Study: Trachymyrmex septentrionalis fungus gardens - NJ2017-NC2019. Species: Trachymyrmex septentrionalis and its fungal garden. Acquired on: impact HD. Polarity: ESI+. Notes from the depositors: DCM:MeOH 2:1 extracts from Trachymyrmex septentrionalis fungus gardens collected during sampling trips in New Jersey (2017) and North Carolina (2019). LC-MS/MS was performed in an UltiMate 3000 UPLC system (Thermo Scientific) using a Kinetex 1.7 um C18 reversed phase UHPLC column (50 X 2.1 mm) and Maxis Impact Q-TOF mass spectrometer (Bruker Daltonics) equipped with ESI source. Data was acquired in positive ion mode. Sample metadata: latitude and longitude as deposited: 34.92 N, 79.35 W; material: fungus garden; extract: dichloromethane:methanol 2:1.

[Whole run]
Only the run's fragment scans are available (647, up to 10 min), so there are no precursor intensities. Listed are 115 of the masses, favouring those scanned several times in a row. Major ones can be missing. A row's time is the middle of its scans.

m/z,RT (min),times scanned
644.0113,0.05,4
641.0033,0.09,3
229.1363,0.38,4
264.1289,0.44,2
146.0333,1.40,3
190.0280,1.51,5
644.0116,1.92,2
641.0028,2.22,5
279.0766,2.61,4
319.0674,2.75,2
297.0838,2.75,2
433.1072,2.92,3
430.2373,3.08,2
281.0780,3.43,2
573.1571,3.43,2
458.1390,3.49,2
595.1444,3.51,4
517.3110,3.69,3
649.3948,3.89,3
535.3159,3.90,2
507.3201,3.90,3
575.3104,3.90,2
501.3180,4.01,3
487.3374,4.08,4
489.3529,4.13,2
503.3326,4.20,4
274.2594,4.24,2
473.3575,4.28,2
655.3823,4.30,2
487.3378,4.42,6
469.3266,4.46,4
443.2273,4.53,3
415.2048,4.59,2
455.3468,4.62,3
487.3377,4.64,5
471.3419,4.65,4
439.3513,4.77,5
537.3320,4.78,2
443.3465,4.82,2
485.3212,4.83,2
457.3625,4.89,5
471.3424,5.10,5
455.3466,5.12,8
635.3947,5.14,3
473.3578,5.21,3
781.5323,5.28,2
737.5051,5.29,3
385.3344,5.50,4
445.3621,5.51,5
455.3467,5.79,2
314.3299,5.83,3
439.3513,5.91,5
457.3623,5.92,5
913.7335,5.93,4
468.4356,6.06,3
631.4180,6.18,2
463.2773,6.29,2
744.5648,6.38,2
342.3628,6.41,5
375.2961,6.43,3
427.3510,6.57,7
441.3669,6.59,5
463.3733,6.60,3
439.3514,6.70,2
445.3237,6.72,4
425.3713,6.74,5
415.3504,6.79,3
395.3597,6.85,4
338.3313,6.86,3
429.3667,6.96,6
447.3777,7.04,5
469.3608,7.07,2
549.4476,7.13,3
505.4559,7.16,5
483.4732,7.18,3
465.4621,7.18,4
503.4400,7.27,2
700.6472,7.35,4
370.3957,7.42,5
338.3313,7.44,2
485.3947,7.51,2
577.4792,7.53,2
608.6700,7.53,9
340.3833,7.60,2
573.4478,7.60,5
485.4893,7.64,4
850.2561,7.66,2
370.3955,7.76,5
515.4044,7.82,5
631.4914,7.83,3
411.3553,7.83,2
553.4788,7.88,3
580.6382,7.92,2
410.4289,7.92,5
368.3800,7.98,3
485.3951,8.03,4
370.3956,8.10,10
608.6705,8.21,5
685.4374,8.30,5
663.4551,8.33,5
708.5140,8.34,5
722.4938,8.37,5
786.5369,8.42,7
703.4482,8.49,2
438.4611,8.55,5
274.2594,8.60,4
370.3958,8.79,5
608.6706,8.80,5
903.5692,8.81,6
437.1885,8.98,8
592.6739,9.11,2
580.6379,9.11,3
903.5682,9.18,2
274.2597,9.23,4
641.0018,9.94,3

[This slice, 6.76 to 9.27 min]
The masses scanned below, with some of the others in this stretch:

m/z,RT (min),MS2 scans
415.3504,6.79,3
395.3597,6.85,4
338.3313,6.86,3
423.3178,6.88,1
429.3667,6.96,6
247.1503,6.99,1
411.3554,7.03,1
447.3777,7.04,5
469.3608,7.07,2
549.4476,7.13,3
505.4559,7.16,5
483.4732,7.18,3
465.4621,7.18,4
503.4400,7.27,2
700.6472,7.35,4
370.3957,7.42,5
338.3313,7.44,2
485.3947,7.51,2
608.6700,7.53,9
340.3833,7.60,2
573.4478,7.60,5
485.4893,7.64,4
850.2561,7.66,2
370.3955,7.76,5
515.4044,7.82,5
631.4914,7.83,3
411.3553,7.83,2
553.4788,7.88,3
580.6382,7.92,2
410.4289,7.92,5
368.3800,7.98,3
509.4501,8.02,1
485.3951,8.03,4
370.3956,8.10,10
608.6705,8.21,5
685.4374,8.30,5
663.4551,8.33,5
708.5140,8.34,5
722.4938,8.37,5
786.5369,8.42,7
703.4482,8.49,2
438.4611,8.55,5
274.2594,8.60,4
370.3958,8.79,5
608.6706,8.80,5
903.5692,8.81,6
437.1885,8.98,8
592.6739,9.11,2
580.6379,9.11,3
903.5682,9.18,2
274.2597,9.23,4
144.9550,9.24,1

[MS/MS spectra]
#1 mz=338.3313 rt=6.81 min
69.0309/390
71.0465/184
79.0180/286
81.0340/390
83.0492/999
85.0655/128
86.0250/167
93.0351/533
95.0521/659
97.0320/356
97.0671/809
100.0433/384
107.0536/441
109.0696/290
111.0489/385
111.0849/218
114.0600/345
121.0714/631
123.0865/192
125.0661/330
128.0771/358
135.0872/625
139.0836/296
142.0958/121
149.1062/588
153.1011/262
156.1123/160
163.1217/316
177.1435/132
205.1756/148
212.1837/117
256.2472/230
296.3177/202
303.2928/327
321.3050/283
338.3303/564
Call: Losses from the precursor: NH3 to 321.3050, H2O + NH3 to 303.2928. Small ions: 83.0492 C5H7O+, 81.0340 C5H5O+, 79.0180 C5H3O+.

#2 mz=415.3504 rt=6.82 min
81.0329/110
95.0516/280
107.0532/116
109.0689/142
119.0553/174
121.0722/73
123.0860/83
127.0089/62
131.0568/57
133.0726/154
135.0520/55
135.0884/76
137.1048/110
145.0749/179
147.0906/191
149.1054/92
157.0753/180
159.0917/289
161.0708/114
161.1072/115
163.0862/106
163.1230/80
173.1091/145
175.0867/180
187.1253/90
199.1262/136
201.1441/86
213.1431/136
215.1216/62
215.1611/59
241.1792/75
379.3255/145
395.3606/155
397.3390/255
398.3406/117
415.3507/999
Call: Losses from the precursor: H2O to 397.3390. Small ions: 163.1230 C10H15N2+, 163.0862 C9H11N2O+, 161.1072 C10H13N2+, 159.0917 C10H11N2+. Possible markers: 159.0917 (tryptophan immonium).

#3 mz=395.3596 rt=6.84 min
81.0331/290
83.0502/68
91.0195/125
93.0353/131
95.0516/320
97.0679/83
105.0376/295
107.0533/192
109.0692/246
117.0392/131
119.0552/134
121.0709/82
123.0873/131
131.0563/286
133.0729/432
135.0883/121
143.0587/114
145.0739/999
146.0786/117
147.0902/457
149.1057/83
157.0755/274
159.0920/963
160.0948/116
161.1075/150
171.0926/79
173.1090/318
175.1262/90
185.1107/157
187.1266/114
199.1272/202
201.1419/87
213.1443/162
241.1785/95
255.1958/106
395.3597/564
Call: Small ions: 161.1075 C10H13N2+, 159.0920 C10H11N2+, 81.0331 C5H5O+. Possible markers: 159.0920 (tryptophan immonium).

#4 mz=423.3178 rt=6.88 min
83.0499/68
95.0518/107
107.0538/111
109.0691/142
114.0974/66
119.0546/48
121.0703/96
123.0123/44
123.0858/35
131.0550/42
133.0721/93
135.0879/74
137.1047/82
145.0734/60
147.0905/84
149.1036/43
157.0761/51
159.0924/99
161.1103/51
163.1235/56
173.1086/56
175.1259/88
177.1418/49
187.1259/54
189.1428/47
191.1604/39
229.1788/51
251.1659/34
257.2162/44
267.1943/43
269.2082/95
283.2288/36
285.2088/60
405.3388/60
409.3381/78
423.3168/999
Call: Small ions: 157.0761 C10H9N2+.

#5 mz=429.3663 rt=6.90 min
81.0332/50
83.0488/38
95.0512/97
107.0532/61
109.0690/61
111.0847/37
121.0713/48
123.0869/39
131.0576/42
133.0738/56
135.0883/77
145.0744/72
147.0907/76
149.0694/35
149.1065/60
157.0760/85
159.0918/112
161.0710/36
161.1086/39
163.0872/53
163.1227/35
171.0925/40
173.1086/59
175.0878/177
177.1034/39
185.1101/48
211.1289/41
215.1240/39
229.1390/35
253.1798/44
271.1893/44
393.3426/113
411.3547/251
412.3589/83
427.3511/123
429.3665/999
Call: Losses from the precursor: H2O to 411.3547. Small ions: 163.1227 C10H15N2+, 159.0918 C10H11N2+, 157.0760 C10H9N2+, 83.0488 C5H7O+, 81.0332 C5H5O+. Possible markers: 159.0918 (tryptophan immonium).

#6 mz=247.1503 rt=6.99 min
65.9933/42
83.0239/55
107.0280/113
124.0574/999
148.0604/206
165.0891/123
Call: Unassigned.

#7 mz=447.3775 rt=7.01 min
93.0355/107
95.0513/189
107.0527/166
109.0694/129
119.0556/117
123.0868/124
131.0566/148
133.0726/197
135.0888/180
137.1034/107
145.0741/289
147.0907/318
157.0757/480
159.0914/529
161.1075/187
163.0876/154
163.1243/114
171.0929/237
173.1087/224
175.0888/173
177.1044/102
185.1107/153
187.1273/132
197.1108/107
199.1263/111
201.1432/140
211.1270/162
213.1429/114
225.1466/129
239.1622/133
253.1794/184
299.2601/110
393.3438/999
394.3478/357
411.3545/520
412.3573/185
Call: Losses from the precursor: 2 H2O to 411.3545, 3 H2O to 393.3438. Small ions: 161.1075 C10H13N2+, 159.0914 C10H11N2+, 157.0757 C10H9N2+. Possible markers: 159.0914 (tryptophan immonium).

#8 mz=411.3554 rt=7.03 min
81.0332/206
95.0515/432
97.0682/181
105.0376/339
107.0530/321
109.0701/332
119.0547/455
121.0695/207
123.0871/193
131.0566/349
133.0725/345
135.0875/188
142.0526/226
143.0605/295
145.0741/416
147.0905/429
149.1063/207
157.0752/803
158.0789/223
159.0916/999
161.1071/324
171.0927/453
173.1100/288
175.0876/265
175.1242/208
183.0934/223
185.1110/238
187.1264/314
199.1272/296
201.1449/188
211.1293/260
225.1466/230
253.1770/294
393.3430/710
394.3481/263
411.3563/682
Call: Losses from the precursor: H2O to 393.3430. Small ions: 161.1071 C10H13N2+, 159.0916 C10H11N2+, 143.0605 C9H7N2+, 81.0332 C5H5O+. Possible markers: 159.0916 (tryptophan immonium).

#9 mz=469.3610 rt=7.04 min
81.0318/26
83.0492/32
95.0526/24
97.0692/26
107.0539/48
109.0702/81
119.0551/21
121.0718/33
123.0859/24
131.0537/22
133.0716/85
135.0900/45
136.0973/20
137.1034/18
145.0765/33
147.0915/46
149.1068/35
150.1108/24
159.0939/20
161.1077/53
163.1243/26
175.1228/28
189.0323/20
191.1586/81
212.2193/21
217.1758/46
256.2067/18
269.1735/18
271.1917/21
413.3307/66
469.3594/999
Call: Small ions: 161.1077 C10H13N2+, 147.0915 C9H11N2+, 145.0765 C9H9N2+, 83.0492 C5H7O+.

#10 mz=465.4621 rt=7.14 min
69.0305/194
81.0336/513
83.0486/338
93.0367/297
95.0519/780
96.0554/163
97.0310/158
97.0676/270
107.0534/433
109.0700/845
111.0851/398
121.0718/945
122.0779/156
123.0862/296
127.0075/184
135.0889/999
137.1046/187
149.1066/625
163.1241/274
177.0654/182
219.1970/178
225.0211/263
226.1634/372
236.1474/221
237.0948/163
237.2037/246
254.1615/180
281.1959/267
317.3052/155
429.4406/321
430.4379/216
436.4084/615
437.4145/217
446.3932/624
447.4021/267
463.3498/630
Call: Losses from the precursor: 2 H2O to 429.4406. Small ions: 83.0486 C5H7O+, 81.0336 C5H5O+.

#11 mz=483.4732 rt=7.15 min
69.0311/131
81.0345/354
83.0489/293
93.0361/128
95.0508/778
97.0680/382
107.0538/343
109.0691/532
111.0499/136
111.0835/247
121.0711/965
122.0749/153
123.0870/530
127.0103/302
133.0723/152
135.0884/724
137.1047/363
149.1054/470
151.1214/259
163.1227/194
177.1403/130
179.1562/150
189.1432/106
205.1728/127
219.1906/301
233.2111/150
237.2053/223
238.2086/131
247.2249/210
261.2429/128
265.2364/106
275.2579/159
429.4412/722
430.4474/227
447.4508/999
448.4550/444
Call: Losses from the precursor: 2 H2O to 447.4508, 3 H2O to 429.4412. Small ions: 163.1227 C10H15N2+, 83.0489 C5H7O+.

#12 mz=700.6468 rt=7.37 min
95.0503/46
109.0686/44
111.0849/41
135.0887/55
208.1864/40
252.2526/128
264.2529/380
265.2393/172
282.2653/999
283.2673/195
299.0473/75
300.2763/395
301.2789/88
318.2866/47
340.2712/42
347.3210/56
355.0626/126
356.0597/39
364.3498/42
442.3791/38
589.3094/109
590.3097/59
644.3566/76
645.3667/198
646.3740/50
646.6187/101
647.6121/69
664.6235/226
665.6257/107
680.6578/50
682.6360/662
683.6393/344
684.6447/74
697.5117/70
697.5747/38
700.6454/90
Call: Ion formula probably C42H86NO6+. This scan alone may not settle the call. Much of the strong signal is not assigned to this ion.

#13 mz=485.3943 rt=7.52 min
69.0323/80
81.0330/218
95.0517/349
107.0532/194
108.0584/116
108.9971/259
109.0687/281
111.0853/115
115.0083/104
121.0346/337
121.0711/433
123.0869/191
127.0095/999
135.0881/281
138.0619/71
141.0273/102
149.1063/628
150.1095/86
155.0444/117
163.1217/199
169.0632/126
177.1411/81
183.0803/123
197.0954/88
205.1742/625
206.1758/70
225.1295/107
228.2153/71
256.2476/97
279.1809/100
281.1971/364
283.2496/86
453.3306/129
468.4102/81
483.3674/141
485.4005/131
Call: Small ions: 81.0330 C5H5O+.

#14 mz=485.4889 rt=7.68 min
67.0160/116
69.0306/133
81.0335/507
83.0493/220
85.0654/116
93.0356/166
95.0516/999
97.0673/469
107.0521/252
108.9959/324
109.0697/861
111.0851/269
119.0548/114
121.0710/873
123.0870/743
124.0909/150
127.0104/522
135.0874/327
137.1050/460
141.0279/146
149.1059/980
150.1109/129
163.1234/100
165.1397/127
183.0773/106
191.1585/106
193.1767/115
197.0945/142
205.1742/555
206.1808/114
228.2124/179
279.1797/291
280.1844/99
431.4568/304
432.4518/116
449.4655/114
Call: Losses from the precursor: 3 H2O to 431.4568. Small ions: 163.1234 C10H15N2+, 83.0493 C5H7O+, 81.0335 C5H5O+.

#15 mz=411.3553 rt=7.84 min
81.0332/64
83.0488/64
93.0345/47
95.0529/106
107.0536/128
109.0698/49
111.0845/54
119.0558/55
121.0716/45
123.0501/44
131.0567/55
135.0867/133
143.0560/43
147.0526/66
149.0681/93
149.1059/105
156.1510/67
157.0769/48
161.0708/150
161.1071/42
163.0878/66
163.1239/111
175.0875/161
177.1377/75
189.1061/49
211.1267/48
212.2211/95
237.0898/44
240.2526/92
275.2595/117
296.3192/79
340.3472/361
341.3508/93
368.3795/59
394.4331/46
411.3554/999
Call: Small ions: 161.1071 C10H13N2+, 83.0488 C5H7O+, 81.0332 C5H5O+.

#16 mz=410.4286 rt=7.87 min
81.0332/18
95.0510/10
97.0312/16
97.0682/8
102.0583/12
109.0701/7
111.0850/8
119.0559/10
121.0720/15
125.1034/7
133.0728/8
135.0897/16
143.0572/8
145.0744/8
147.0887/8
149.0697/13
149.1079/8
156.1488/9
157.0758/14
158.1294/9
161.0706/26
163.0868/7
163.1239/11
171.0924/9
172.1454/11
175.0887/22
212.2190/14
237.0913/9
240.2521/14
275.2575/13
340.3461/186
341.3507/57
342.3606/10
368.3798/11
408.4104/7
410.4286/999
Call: Small ions: 161.0706 C9H9N2O+, 157.0758 C10H9N2+, 81.0332 C5H5O+.

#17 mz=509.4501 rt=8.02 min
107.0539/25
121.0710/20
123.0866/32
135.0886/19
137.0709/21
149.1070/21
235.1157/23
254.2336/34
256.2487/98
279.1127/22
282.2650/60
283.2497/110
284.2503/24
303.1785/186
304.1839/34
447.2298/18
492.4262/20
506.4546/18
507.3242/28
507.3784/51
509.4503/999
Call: Small ions: 149.1070 C9H13N2+, 137.0709 C7H9N2O+.

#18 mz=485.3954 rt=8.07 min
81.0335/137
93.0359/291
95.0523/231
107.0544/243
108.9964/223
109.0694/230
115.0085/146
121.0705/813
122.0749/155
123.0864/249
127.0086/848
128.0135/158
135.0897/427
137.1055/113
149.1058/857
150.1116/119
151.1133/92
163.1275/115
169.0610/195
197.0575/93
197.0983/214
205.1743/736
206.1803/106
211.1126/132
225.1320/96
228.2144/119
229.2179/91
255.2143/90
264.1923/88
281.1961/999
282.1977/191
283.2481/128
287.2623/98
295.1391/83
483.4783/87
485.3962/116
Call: Small ions: 169.0610 C7H9N2O3+, 81.0335 C5H5O+.

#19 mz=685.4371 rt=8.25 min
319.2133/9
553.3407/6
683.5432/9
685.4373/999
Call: Ion formula C42H63NaO4P+; adduct and structure open. Another ion of the same compound would help confirm this.

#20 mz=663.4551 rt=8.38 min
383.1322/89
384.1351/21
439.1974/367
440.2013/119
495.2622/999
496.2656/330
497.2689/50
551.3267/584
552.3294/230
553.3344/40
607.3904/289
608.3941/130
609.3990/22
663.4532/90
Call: Ion formula C42H64O4P+; adduct and structure open. This scan alone may not settle the call.

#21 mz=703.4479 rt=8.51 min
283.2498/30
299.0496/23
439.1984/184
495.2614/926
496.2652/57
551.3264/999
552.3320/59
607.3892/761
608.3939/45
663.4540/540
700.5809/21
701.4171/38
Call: Ion formula probably C42H65NaO5P+.
Annotated peaks: 551.3264 C32H49NaO4P+; 663.4540 C42H64O4P+ (loss of HNaO)

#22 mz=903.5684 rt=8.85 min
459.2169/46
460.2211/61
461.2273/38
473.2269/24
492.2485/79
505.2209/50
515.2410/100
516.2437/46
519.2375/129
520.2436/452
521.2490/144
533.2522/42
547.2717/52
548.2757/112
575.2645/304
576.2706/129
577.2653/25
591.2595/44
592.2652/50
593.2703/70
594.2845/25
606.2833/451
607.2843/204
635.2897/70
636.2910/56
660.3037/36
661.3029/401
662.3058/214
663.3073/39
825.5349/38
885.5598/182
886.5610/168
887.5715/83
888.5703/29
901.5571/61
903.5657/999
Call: Ion C55H75N4O7+, likely [M+H]+ of C55H74N4O7; structure open. This scan alone may not settle the call.
Annotated peaks: 460.2211 C24H32N2O7+•; 492.2485 C28H34N3O5+; 515.2410 C30H33N3O5+•; 520.2436 C29H34N3O6+; 548.2757 C31H38N3O6+; 575.2645 C35H35N4O4+; 577.2653 C31H37N4O7+; 591.2595 C35H35N4O5+; 594.2845 C37H40NO6+; 635.2897 C39H41NO7+•; 661.3029 C39H41N4O6+; 886.5610 C55H74N4O6+•; 903.5657 precursor

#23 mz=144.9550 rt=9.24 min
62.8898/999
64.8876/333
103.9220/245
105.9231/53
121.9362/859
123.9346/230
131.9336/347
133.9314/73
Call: Reads as inorganic or metal-containing ion.

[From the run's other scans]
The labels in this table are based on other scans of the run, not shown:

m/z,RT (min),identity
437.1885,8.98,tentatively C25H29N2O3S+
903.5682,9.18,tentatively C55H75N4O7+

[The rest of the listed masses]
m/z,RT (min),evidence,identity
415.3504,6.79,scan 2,unassigned
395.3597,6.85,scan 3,unassigned
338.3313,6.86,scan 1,unassigned
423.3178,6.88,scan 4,unassigned
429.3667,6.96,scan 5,unassigned
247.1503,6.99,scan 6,unassigned
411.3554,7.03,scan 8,unassigned
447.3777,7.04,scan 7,unassigned
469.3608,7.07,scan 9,unassigned
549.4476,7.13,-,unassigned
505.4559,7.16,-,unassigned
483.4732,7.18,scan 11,unassigned
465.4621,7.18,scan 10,unassigned
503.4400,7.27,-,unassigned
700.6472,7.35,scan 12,tentatively C42H86NO6+ (the spectrum may be mixed)
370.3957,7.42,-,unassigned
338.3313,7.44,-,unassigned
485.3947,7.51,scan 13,unassigned
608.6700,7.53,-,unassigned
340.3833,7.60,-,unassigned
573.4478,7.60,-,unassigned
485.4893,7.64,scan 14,unassigned
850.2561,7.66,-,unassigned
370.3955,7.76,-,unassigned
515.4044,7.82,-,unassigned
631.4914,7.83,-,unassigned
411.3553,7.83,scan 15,unassigned
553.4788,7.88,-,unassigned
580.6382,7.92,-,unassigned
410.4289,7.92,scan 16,unassigned
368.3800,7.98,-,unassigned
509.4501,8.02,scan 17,unassigned
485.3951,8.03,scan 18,unassigned
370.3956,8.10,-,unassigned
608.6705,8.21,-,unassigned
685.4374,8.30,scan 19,probably C42H63NaO4P+
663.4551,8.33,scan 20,probably C42H64O4P+
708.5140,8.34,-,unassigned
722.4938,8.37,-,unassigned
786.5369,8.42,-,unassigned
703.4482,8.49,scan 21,tentatively C42H65NaO5P+
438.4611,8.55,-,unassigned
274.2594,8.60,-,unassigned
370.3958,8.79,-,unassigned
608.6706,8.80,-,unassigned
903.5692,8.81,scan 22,probably C55H74N4O7 [M+H]+
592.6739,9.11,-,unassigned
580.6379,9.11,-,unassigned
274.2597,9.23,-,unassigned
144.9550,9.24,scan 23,probably an inorganic or metal-containing ion